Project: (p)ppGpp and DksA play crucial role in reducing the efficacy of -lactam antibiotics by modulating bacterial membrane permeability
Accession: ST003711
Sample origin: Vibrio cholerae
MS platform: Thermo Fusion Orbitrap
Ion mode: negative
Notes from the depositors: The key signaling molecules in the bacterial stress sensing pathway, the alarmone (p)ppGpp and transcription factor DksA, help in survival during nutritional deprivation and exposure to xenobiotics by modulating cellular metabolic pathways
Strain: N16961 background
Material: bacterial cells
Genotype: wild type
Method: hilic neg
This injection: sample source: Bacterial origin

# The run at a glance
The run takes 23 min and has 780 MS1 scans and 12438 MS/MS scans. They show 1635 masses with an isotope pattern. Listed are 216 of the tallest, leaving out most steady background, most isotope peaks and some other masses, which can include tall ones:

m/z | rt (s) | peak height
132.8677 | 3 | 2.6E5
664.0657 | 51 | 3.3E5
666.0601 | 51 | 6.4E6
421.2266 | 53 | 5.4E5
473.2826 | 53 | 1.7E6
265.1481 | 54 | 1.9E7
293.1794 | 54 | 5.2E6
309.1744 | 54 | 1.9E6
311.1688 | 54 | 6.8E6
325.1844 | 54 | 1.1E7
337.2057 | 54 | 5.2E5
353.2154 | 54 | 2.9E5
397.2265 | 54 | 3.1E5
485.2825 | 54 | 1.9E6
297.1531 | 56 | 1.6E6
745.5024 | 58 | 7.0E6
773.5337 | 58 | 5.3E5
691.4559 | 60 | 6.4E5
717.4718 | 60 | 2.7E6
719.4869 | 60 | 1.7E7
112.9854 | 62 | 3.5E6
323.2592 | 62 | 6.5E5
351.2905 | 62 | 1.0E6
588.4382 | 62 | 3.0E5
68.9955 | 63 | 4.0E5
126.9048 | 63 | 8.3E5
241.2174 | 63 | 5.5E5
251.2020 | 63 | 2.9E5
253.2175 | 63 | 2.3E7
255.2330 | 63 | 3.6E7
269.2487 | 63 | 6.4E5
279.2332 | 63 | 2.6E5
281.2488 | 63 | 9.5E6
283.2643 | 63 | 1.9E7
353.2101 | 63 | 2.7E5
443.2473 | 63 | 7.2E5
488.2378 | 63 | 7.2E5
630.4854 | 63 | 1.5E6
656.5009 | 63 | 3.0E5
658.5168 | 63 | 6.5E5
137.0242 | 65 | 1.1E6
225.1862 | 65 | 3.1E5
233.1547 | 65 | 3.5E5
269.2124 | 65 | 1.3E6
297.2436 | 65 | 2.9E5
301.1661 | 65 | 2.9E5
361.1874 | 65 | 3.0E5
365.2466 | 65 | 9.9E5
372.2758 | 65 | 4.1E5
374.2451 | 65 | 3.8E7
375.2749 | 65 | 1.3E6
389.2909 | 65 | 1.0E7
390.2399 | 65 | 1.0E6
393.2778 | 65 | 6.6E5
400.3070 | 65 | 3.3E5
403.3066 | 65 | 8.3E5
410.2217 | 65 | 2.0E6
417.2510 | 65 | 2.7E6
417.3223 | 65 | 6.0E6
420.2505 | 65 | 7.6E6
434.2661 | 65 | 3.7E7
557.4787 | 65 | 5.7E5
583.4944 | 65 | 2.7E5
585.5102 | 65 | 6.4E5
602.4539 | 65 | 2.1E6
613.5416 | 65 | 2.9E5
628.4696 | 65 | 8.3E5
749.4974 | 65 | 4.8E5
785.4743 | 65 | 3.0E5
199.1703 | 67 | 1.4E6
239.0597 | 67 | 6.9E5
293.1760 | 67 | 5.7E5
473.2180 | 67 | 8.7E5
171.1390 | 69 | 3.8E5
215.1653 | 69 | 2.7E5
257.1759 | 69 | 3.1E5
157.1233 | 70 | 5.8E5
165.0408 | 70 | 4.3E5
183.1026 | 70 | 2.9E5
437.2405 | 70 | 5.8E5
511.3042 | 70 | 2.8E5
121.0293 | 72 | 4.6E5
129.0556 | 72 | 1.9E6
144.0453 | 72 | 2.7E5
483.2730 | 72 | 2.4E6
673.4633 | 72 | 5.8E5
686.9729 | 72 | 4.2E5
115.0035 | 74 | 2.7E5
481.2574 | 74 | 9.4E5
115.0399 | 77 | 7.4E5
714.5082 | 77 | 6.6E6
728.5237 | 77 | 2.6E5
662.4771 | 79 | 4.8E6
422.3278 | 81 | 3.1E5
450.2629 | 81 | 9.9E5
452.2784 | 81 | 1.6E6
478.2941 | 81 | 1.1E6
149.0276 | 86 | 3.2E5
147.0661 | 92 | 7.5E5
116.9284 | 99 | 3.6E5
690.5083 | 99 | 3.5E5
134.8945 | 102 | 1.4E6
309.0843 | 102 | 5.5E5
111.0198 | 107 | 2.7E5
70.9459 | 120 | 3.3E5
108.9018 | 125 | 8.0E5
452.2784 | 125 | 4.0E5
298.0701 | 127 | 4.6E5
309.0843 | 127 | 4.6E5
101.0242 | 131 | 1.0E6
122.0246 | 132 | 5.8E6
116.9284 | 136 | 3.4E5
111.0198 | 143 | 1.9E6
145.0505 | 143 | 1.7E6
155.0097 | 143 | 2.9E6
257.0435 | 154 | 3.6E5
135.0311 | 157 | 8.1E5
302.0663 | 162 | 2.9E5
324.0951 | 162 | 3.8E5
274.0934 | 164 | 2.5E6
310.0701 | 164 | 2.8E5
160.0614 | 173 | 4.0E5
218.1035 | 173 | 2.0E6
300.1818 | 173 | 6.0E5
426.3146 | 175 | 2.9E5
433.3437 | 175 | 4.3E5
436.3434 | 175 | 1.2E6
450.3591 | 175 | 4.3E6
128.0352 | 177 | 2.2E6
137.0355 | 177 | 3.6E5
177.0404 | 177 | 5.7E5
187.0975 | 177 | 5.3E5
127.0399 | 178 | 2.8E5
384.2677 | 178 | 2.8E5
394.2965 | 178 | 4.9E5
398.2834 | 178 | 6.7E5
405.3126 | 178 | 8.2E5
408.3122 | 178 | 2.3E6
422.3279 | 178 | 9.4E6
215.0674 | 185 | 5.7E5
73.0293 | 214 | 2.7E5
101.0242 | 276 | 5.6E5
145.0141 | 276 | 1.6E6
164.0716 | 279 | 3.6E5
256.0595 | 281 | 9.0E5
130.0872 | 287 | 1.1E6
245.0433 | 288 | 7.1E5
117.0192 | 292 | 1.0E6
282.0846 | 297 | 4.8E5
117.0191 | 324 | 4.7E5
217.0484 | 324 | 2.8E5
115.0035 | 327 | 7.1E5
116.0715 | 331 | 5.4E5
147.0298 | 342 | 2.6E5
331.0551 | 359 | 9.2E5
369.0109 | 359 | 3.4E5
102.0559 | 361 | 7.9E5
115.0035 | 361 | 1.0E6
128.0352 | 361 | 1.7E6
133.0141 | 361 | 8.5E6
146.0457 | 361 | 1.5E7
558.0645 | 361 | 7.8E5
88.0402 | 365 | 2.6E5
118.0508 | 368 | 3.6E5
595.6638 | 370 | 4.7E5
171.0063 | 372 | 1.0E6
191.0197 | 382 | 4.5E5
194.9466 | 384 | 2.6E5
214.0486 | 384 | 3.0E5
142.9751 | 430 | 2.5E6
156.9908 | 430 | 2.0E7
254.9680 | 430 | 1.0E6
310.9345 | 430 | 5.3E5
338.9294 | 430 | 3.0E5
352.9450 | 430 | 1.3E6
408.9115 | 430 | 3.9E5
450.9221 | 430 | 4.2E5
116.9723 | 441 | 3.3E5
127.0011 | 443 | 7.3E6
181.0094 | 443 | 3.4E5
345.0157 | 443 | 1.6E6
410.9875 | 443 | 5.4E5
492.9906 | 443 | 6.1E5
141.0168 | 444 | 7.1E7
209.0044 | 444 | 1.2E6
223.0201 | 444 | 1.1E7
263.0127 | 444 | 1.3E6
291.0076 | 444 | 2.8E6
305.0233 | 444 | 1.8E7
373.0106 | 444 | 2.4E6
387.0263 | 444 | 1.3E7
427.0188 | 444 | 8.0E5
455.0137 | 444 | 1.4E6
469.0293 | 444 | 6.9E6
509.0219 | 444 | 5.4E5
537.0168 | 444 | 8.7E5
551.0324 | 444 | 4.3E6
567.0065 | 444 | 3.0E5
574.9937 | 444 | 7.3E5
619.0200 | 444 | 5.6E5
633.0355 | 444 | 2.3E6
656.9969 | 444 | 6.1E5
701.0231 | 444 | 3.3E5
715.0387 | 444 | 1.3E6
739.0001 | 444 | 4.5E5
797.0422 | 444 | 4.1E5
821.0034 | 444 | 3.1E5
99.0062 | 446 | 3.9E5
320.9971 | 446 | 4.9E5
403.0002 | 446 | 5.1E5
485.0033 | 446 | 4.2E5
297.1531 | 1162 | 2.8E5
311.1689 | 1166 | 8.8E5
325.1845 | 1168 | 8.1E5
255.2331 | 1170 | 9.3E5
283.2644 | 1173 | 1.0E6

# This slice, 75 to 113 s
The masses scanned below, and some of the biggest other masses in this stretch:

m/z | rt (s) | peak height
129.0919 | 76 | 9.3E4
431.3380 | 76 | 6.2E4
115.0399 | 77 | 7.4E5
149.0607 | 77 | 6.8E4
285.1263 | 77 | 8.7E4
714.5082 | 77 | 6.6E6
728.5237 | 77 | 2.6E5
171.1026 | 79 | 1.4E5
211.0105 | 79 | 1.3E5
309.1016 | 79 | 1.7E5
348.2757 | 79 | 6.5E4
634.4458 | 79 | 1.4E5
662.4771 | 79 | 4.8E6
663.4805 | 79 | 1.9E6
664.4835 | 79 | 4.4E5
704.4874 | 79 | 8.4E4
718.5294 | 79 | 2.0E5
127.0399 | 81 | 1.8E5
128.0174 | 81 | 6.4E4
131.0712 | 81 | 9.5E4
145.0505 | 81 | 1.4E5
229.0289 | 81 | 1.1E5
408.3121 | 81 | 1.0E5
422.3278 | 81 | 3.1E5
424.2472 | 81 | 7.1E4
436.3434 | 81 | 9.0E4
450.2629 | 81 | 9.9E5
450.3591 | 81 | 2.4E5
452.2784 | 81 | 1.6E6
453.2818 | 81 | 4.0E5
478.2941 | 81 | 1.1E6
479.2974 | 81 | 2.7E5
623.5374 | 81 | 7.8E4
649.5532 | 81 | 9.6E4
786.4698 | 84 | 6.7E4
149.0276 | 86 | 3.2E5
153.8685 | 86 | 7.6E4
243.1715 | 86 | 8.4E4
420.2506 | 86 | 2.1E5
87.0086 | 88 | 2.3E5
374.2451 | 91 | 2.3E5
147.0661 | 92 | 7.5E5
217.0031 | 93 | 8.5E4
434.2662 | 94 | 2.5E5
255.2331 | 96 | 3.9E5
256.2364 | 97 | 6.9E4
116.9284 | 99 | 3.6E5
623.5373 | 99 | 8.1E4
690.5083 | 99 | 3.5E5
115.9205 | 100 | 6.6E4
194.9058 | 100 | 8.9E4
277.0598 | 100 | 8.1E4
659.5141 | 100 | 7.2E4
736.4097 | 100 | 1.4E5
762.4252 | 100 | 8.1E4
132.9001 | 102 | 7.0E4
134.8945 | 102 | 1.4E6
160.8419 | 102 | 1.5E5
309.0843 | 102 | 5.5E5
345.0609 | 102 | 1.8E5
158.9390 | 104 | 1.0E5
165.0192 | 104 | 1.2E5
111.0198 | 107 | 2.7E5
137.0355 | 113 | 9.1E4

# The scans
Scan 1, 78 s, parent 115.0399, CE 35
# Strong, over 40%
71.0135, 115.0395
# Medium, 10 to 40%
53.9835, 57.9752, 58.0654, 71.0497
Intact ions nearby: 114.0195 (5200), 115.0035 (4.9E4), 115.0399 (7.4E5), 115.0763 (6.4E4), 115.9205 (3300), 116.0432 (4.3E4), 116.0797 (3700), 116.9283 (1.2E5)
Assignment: Ion formula probably C5H7O3-. Estimated probability 0.69.
Assigned peaks:
m/z 115.0395 C5H7O3- (precursor)
m/z 71.0497 C4H7O-
m/z 71.0135 C3H3O2-

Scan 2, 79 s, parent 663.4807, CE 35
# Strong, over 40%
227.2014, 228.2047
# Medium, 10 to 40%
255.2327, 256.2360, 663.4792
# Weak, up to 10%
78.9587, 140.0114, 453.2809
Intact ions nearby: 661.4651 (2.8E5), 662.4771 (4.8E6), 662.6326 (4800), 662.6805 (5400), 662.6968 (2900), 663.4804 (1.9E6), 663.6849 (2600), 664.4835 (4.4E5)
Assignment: Lipid PE 30:0 (C35H70NO8P, [M-H]-); chains and positions are not fixed. The selected precursor is its M+1 isotope peak. Estimated probability 0.92.

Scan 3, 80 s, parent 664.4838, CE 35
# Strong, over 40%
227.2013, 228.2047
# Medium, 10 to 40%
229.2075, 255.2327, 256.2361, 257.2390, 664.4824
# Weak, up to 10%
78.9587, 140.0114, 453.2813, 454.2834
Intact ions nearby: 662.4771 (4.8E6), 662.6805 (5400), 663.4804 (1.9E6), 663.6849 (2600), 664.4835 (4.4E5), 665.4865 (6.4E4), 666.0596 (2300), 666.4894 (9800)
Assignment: Ion formula probably C35H69NO8P-. The selected precursor is its M+2 isotope peak.

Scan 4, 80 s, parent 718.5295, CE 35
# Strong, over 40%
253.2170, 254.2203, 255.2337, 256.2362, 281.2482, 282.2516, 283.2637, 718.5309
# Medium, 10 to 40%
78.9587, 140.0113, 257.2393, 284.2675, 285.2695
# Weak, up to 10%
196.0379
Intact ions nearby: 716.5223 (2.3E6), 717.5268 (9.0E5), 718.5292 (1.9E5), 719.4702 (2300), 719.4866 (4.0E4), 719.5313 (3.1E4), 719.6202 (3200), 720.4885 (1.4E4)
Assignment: Ion formula probably C39H75NO8P-. The selected precursor is its M+2 isotope peak.

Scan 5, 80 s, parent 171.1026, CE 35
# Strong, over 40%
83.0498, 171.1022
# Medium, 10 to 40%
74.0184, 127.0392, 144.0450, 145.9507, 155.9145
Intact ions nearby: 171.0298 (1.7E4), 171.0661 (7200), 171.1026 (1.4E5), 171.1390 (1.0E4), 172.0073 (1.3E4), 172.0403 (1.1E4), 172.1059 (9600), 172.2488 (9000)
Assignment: Ion formula probably C9H15O3-. Estimated probability 0.65.
Assigned peaks:
m/z 171.1022 C9H15O3- (precursor)
m/z 127.0392 C6H7O3-
m/z 83.0498 C5H7O-

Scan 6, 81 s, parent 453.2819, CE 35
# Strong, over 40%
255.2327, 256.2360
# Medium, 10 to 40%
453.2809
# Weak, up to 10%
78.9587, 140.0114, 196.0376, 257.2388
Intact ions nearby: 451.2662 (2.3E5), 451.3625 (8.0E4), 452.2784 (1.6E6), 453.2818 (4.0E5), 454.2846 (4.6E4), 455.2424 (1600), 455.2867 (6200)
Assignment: Composition C21H43NO7P-; not identified further. The selected precursor is its M+1 isotope peak.

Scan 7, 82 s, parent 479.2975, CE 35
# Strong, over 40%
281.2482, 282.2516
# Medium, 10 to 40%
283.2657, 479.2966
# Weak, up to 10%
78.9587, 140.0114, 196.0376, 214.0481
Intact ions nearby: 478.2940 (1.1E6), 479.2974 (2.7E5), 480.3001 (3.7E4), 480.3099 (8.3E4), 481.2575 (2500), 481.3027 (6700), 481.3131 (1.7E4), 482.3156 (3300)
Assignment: Composition C23H45NO7P-; not identified further. The selected precursor is its M+1 isotope peak.

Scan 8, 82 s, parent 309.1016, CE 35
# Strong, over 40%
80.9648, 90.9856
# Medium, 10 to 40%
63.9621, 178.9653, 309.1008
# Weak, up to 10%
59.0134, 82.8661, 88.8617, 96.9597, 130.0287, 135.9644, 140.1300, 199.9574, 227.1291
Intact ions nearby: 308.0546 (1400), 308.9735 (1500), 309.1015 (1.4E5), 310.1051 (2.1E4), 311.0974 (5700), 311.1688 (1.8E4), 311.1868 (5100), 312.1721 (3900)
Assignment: C12H21O7S-; most likely C12H22O7S as [M-H]-. No structure assigned. Estimated probability 0.98. Class: Fatty Acyls.
Assigned peaks:
m/z 309.1008 C12H21O7S- (precursor)
m/z 227.1291 C12H19O4-
m/z 178.9653 C4H3O6S-
m/z 96.9597 HO4S-
m/z 90.9856 C2H3O2S-
m/z 80.9648 HO3S-
m/z 59.0134 C2H3O2-
Possible structures for C12H22O7S [M-H]- (probability):
4-(2-ethylhexoxy)-4-oxo-2-sulfobutanoic acid, CCCCC(CC)COC(=O)CC(C(=O)O)S(=O)(=O)O 0.16
4-(2-ethylhexoxy)-4-oxo-3-sulfobutanoic acid, CCCCC(CC)COC(=O)C(CC(=O)O)S(=O)(=O)O 0.12
4-octoxy-4-oxo-3-sulfobutanoic acid, CCCCCCCCOC(=O)C(CC(=O)O)S(=O)(=O)O 0.08
4-octan-2-yloxy-4-oxo-3-sulfobutanoic acid, CCCCCCC(C)OC(=O)C(CC(=O)O)S(=O)(=O)O 0.05
other 0.59

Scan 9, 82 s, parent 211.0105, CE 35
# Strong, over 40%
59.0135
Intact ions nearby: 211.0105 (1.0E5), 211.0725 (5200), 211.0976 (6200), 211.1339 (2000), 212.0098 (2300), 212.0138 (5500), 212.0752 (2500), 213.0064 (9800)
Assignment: Ion formula probably C6H11O4S2-. This scan alone may not settle the call. Estimated probability 0.89.
Assigned peaks:
m/z 59.0135 C2H3O2-

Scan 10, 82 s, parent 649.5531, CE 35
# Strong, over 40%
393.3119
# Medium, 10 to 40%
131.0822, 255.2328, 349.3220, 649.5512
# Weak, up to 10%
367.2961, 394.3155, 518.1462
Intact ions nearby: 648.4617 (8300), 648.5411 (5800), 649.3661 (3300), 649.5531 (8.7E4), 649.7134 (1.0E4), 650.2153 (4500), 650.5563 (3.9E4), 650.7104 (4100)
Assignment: [M-H]- of C39H74N2O5; a weak lead is CCCCCCCCC=CC(CCCCCCC(=O)NC(CCCN)C(=O)O)OC(=O)CCCCCCCCCCCCCCC or something close to it. Estimated probability 0.66. Class: Carboxylic acids and derivatives.
Assigned peaks:
m/z 649.5512 C39H73N2O5- (precursor)
m/z 393.3119 C23H41N2O3-
m/z 367.2961 C21H39N2O3-
m/z 349.3220 C22H41N2O-
m/z 255.2328 C16H31O2-
m/z 131.0822 C5H11N2O2-

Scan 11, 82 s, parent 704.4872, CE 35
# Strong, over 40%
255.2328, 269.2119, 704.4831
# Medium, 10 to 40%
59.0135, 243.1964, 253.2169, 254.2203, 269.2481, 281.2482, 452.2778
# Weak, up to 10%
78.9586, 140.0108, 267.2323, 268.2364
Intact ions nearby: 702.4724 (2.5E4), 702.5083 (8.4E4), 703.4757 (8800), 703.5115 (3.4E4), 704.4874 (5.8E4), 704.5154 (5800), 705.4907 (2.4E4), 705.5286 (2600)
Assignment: Tentatively the lipid PE 32:1;O (C37H72NO9P, [M-H]-). Estimated probability 0.60.
Assigned peaks:
m/z 704.4831 C37H71NO9P- (precursor)
m/z 452.2778 C21H43NO7P-
m/z 281.2482 C18H33O2-
m/z 269.2481 C17H33O2-
m/z 269.2119 C16H29O3-
m/z 267.2323 C17H31O2-
m/z 255.2328 C16H31O2-
m/z 253.2169 C16H29O2-
m/z 243.1964 C14H27O3-
m/z 140.0108 C2H7NO4P-
m/z 78.9586 O3P-
m/z 59.0135 C2H3O2-

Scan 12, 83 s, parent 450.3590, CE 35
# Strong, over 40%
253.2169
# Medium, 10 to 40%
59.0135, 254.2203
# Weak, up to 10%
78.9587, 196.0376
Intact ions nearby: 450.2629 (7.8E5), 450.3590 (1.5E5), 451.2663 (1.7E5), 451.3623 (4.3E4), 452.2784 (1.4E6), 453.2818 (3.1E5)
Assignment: Composition C27H48NO4-; not identified further. This scan alone may not settle the call. Estimated probability 0.94. The spectrum may be mixed.
Assigned peaks:
m/z 253.2169 C16H29O2-
m/z 59.0135 C2H3O2-

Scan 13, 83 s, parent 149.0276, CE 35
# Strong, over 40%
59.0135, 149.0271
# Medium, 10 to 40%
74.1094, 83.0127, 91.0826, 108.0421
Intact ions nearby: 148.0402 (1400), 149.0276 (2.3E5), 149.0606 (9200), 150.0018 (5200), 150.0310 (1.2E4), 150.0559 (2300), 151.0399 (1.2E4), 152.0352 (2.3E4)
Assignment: C5H9O3S-; most likely C5H10O3S as [M-H]-. No structure assigned. Estimated probability 0.76.
Assigned peaks:
m/z 149.0271 C5H9O3S- (precursor)
m/z 83.0127 C4H3O2-
m/z 59.0135 C2H3O2-

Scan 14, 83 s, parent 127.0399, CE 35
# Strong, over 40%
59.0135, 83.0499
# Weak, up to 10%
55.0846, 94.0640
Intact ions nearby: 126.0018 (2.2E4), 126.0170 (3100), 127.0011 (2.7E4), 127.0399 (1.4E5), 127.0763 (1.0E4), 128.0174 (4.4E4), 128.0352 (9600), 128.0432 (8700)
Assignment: Appears at about the same time as scan 5, which has this ion among its fragments, so it may be a piece broken off in the ion source. Without that clue: Ion formula probably C6H7O3-. Estimated probability 0.57.
Assigned peaks:
m/z 83.0499 C5H7O-
m/z 59.0135 C2H3O2-

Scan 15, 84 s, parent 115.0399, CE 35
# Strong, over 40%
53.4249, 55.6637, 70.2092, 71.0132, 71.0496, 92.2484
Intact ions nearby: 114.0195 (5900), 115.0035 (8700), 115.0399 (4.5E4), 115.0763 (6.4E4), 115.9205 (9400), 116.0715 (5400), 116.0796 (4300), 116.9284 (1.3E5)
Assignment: Composition C5H7O3-; not identified further. The spectrum may be mixed.

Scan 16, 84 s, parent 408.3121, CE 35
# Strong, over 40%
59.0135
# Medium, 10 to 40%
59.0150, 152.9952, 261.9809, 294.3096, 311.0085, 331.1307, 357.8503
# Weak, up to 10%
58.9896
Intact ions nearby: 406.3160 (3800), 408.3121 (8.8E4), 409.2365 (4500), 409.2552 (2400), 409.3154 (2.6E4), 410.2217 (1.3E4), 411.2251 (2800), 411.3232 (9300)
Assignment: Tentatively the lipid NAE 21:3 (C23H41NO2, [M+HCOO]-).

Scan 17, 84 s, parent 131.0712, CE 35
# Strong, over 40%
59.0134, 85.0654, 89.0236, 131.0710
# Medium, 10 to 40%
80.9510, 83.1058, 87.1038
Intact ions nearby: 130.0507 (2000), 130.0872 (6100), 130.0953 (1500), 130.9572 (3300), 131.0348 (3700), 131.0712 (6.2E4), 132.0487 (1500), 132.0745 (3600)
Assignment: Ion formula probably C6H11O3-. Estimated probability 0.75.
Assigned peaks:
m/z 131.0710 C6H11O3- (precursor)
m/z 89.0236 C3H5O3-
m/z 85.0654 C5H9O-
m/z 59.0134 C2H3O2-

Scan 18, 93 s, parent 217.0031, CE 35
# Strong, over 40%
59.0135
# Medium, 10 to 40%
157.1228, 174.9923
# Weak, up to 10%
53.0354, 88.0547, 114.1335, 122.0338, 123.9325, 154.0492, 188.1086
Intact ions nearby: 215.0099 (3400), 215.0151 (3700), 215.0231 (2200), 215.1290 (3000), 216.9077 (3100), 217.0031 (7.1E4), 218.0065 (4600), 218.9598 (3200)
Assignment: Mass differences fit C2H2O to 174.9923. Candidate ion formulas, none certain: C4H11O6P2-, score 0.12. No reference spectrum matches.

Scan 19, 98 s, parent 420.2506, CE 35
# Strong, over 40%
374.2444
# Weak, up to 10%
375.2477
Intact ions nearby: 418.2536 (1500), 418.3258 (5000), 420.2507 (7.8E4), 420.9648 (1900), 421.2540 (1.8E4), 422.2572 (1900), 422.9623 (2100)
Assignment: Ion formula probably C22H34N3O5-. Estimated probability 0.62.
Assigned peaks:
m/z 374.2444 C21H32N3O3-

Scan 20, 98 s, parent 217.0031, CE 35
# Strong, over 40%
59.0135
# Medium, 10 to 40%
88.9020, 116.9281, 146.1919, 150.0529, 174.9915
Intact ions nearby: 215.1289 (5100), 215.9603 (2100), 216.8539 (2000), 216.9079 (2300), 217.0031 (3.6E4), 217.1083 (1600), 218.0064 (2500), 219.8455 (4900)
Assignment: Mass differences fit C2H2O to 174.9915. No formula scored well. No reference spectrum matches.

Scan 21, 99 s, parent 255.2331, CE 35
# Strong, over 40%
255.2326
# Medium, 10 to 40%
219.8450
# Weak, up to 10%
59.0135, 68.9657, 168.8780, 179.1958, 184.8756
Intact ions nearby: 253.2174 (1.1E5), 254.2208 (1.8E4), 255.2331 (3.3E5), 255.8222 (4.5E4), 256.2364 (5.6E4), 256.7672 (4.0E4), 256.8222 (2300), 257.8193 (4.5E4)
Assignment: Composition C16H31O2-; not identified further. Possibly formed in the source.

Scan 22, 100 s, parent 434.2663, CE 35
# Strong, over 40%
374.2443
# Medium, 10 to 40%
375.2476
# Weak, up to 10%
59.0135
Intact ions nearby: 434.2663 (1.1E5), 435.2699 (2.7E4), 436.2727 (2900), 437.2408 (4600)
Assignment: C23H36N3O5-; most likely C21H33N3O3 as [M+CH3COO]-. No structure assigned. Estimated probability 0.78. Class: Benzene and substituted derivatives.
Assigned peaks:
m/z 374.2443 C21H32N3O3-
m/z 59.0135 C2H3O2-
Possible structures for C21H33N3O3 [M+CH3COO]- (probability):
CC(C)(C)C(=O)Nc1cc(NC(=O)C(C)(C)C)cc(NC(=O)C(C)(C)C)c1 0.31
N-[3,5-bis(3-methylbutanoylamino)phenyl]-3-methylbutanamide, CC(C)CC(=O)Nc1cc(NC(=O)CC(C)C)cc(NC(=O)CC(C)C)c1 0.04
other 0.65

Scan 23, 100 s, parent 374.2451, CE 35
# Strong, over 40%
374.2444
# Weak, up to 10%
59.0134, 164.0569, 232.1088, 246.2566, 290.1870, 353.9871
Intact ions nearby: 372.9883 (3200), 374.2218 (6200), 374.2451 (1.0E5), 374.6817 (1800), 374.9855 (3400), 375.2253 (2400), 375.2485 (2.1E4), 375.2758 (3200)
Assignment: C21H32N3O3-; most likely C21H33N3O3 as [M-H]-. No structure assigned. Estimated probability 0.73. Class: Benzene and substituted derivatives. Another ion of the same compound would help confirm this.
Assigned peaks:
m/z 374.2444 C21H32N3O3- (precursor)
m/z 290.1870 C16H24N3O2-
m/z 232.1088 C12H14N3O2-
m/z 59.0134 C2H3O2-

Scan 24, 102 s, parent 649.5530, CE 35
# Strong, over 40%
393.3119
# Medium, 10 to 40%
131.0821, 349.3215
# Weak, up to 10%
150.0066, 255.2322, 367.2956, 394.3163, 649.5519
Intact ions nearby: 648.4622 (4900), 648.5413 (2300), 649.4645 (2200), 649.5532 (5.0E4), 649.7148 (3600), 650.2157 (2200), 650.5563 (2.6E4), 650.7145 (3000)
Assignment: [M-H]- of C39H74N2O5; a weak lead is CCCCCCCCC=CC(CCCCCCC(=O)NC(CCCN)C(=O)O)OC(=O)CCCCCCCCCCCCCCC or something close to it. Estimated probability 0.66. Class: Carboxylic acids and derivatives.
Assigned peaks:
m/z 649.5519 C39H73N2O5- (precursor)
m/z 393.3119 C23H41N2O3-
m/z 367.2956 C21H39N2O3-
m/z 349.3215 C22H41N2O-
m/z 255.2322 C16H31O2-
m/z 131.0821 C5H11N2O2-

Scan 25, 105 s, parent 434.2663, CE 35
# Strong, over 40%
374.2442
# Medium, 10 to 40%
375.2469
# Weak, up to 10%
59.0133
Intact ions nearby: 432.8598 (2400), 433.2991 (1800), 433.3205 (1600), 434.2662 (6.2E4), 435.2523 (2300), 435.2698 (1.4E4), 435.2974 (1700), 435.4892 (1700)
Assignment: C23H36N3O5-; most likely C21H33N3O3 as [M+CH3COO]-. No structure assigned. Estimated probability 0.78. Class: Benzene and substituted derivatives.
Assigned peaks:
m/z 374.2442 C21H32N3O3-
m/z 59.0133 C2H3O2-
Possible structures for C21H33N3O3 [M+CH3COO]- (probability):
CC(C)(C)C(=O)Nc1cc(NC(=O)C(C)(C)C)cc(NC(=O)C(C)(C)C)c1 0.31
N-[3,5-bis(3-methylbutanoylamino)phenyl]-3-methylbutanamide, CC(C)CC(=O)Nc1cc(NC(=O)CC(C)C)cc(NC(=O)CC(C)C)c1 0.04
other 0.65

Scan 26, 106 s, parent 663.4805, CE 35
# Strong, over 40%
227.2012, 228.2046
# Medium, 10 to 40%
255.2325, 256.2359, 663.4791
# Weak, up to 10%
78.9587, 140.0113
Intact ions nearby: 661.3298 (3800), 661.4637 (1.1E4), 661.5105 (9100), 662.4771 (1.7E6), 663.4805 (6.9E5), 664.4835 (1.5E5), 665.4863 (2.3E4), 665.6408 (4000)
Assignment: Lipid PE 30:0 (C35H70NO8P, [M-H]-); chains and positions are not fixed. The selected precursor is its M+1 isotope peak. Estimated probability 0.92.

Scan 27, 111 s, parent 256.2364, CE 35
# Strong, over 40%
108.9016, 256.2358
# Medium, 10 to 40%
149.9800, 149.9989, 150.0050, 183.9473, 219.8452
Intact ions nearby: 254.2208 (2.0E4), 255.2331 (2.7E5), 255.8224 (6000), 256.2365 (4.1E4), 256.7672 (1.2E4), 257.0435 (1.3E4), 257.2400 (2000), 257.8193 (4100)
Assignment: Ion formula probably C16H31O2-. The selected precursor is its M+1 isotope peak.

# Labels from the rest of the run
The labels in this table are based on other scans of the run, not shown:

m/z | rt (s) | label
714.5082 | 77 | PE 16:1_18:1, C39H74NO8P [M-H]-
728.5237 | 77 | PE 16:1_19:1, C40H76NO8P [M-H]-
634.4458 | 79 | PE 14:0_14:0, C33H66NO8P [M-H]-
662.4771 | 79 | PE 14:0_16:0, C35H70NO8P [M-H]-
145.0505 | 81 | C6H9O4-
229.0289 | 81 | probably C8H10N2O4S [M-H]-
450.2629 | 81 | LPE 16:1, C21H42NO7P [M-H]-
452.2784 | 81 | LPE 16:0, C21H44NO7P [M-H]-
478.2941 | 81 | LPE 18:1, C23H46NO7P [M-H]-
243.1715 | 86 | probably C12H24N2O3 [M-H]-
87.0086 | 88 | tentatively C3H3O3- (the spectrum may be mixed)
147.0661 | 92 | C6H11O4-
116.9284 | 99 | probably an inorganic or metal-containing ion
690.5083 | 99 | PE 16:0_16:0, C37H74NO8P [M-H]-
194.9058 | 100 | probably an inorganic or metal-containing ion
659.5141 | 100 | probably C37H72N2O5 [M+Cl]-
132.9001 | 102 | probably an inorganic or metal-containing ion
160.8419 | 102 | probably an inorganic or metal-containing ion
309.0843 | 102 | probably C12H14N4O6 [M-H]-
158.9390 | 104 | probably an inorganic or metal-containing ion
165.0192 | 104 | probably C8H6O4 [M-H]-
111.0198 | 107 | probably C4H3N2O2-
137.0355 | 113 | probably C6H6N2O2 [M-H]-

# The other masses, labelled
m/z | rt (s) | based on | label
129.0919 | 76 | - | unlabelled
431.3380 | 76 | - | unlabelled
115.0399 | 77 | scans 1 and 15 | tentatively C5H7O3-
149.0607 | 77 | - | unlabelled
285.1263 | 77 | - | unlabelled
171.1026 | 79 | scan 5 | tentatively C9H15O3-
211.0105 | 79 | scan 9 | tentatively C6H11O4S2-
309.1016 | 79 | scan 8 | probably C12H22O7S [M-H]-
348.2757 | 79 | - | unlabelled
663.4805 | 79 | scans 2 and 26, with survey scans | probably an isotope peak of 662.4771
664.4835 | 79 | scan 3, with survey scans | probably an isotope peak of 662.4771
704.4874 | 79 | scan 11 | tentatively PE 32:1;O, C37H72NO9P [M-H]-
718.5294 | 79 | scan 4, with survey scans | probably an isotope peak of 716.5229
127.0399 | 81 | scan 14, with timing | C6H7O3-, probably an in-source fragment of the molecule that gives 171.1026 (tentatively C9H15O3-)
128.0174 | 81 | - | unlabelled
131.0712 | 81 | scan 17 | tentatively C6H11O3-
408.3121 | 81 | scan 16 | tentatively NAE 21:3, C23H41NO2 [M+HCOO]-
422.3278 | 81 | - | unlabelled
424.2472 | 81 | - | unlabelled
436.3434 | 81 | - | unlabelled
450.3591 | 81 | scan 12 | probably C27H48NO4- (the spectrum may be mixed)
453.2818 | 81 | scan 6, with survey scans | probably an isotope peak of 452.2784
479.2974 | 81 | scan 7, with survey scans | probably an isotope peak of 478.2941
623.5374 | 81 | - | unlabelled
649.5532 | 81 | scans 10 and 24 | tentatively CCCCCCCCC=CC(CCCCCCC(=O)NC(CCCN)C(=O)O)OC(=O)CCCCCCCCCCCCCCC or an isomer, C39H74N2O5 [M-H]-
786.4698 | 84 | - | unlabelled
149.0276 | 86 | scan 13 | probably C5H10O3S [M-H]-
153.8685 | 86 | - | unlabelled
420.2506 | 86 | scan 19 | tentatively C22H34N3O5-
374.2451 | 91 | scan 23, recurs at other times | probably C21H33N3O3 [M-H]- (perhaps background, or a peak's tail)
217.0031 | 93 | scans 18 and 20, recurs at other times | unlabelled (perhaps background, or a peak's tail)
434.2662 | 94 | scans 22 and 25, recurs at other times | probably C21H33N3O3 [M+CH3COO]- (perhaps background, or a peak's tail)
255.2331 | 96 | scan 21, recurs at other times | probably C16H31O2- (perhaps background, or a peak's tail)
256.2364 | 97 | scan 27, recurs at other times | perhaps an isotope peak of C16H31O2- (perhaps background, or a peak's tail)
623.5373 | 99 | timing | probably [M-H]- of the molecule that gives 659.5141 (C37H72N2O5)
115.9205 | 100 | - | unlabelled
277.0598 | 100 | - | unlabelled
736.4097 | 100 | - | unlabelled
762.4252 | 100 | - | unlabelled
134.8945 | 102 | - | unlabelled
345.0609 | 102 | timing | probably [M+Cl]- of the molecule that gives 309.0843 (C12H14N4O6)

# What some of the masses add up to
- At 100 s, 2 masses probably come from one molecule, C37H72N2O5: 659.5141 [M+Cl]- and 623.5373 [M-H]-.
- At 102 s, 2 masses probably come from one molecule, C12H14N4O6: 309.0843 [M-H]- and 345.0609 [M+Cl]-.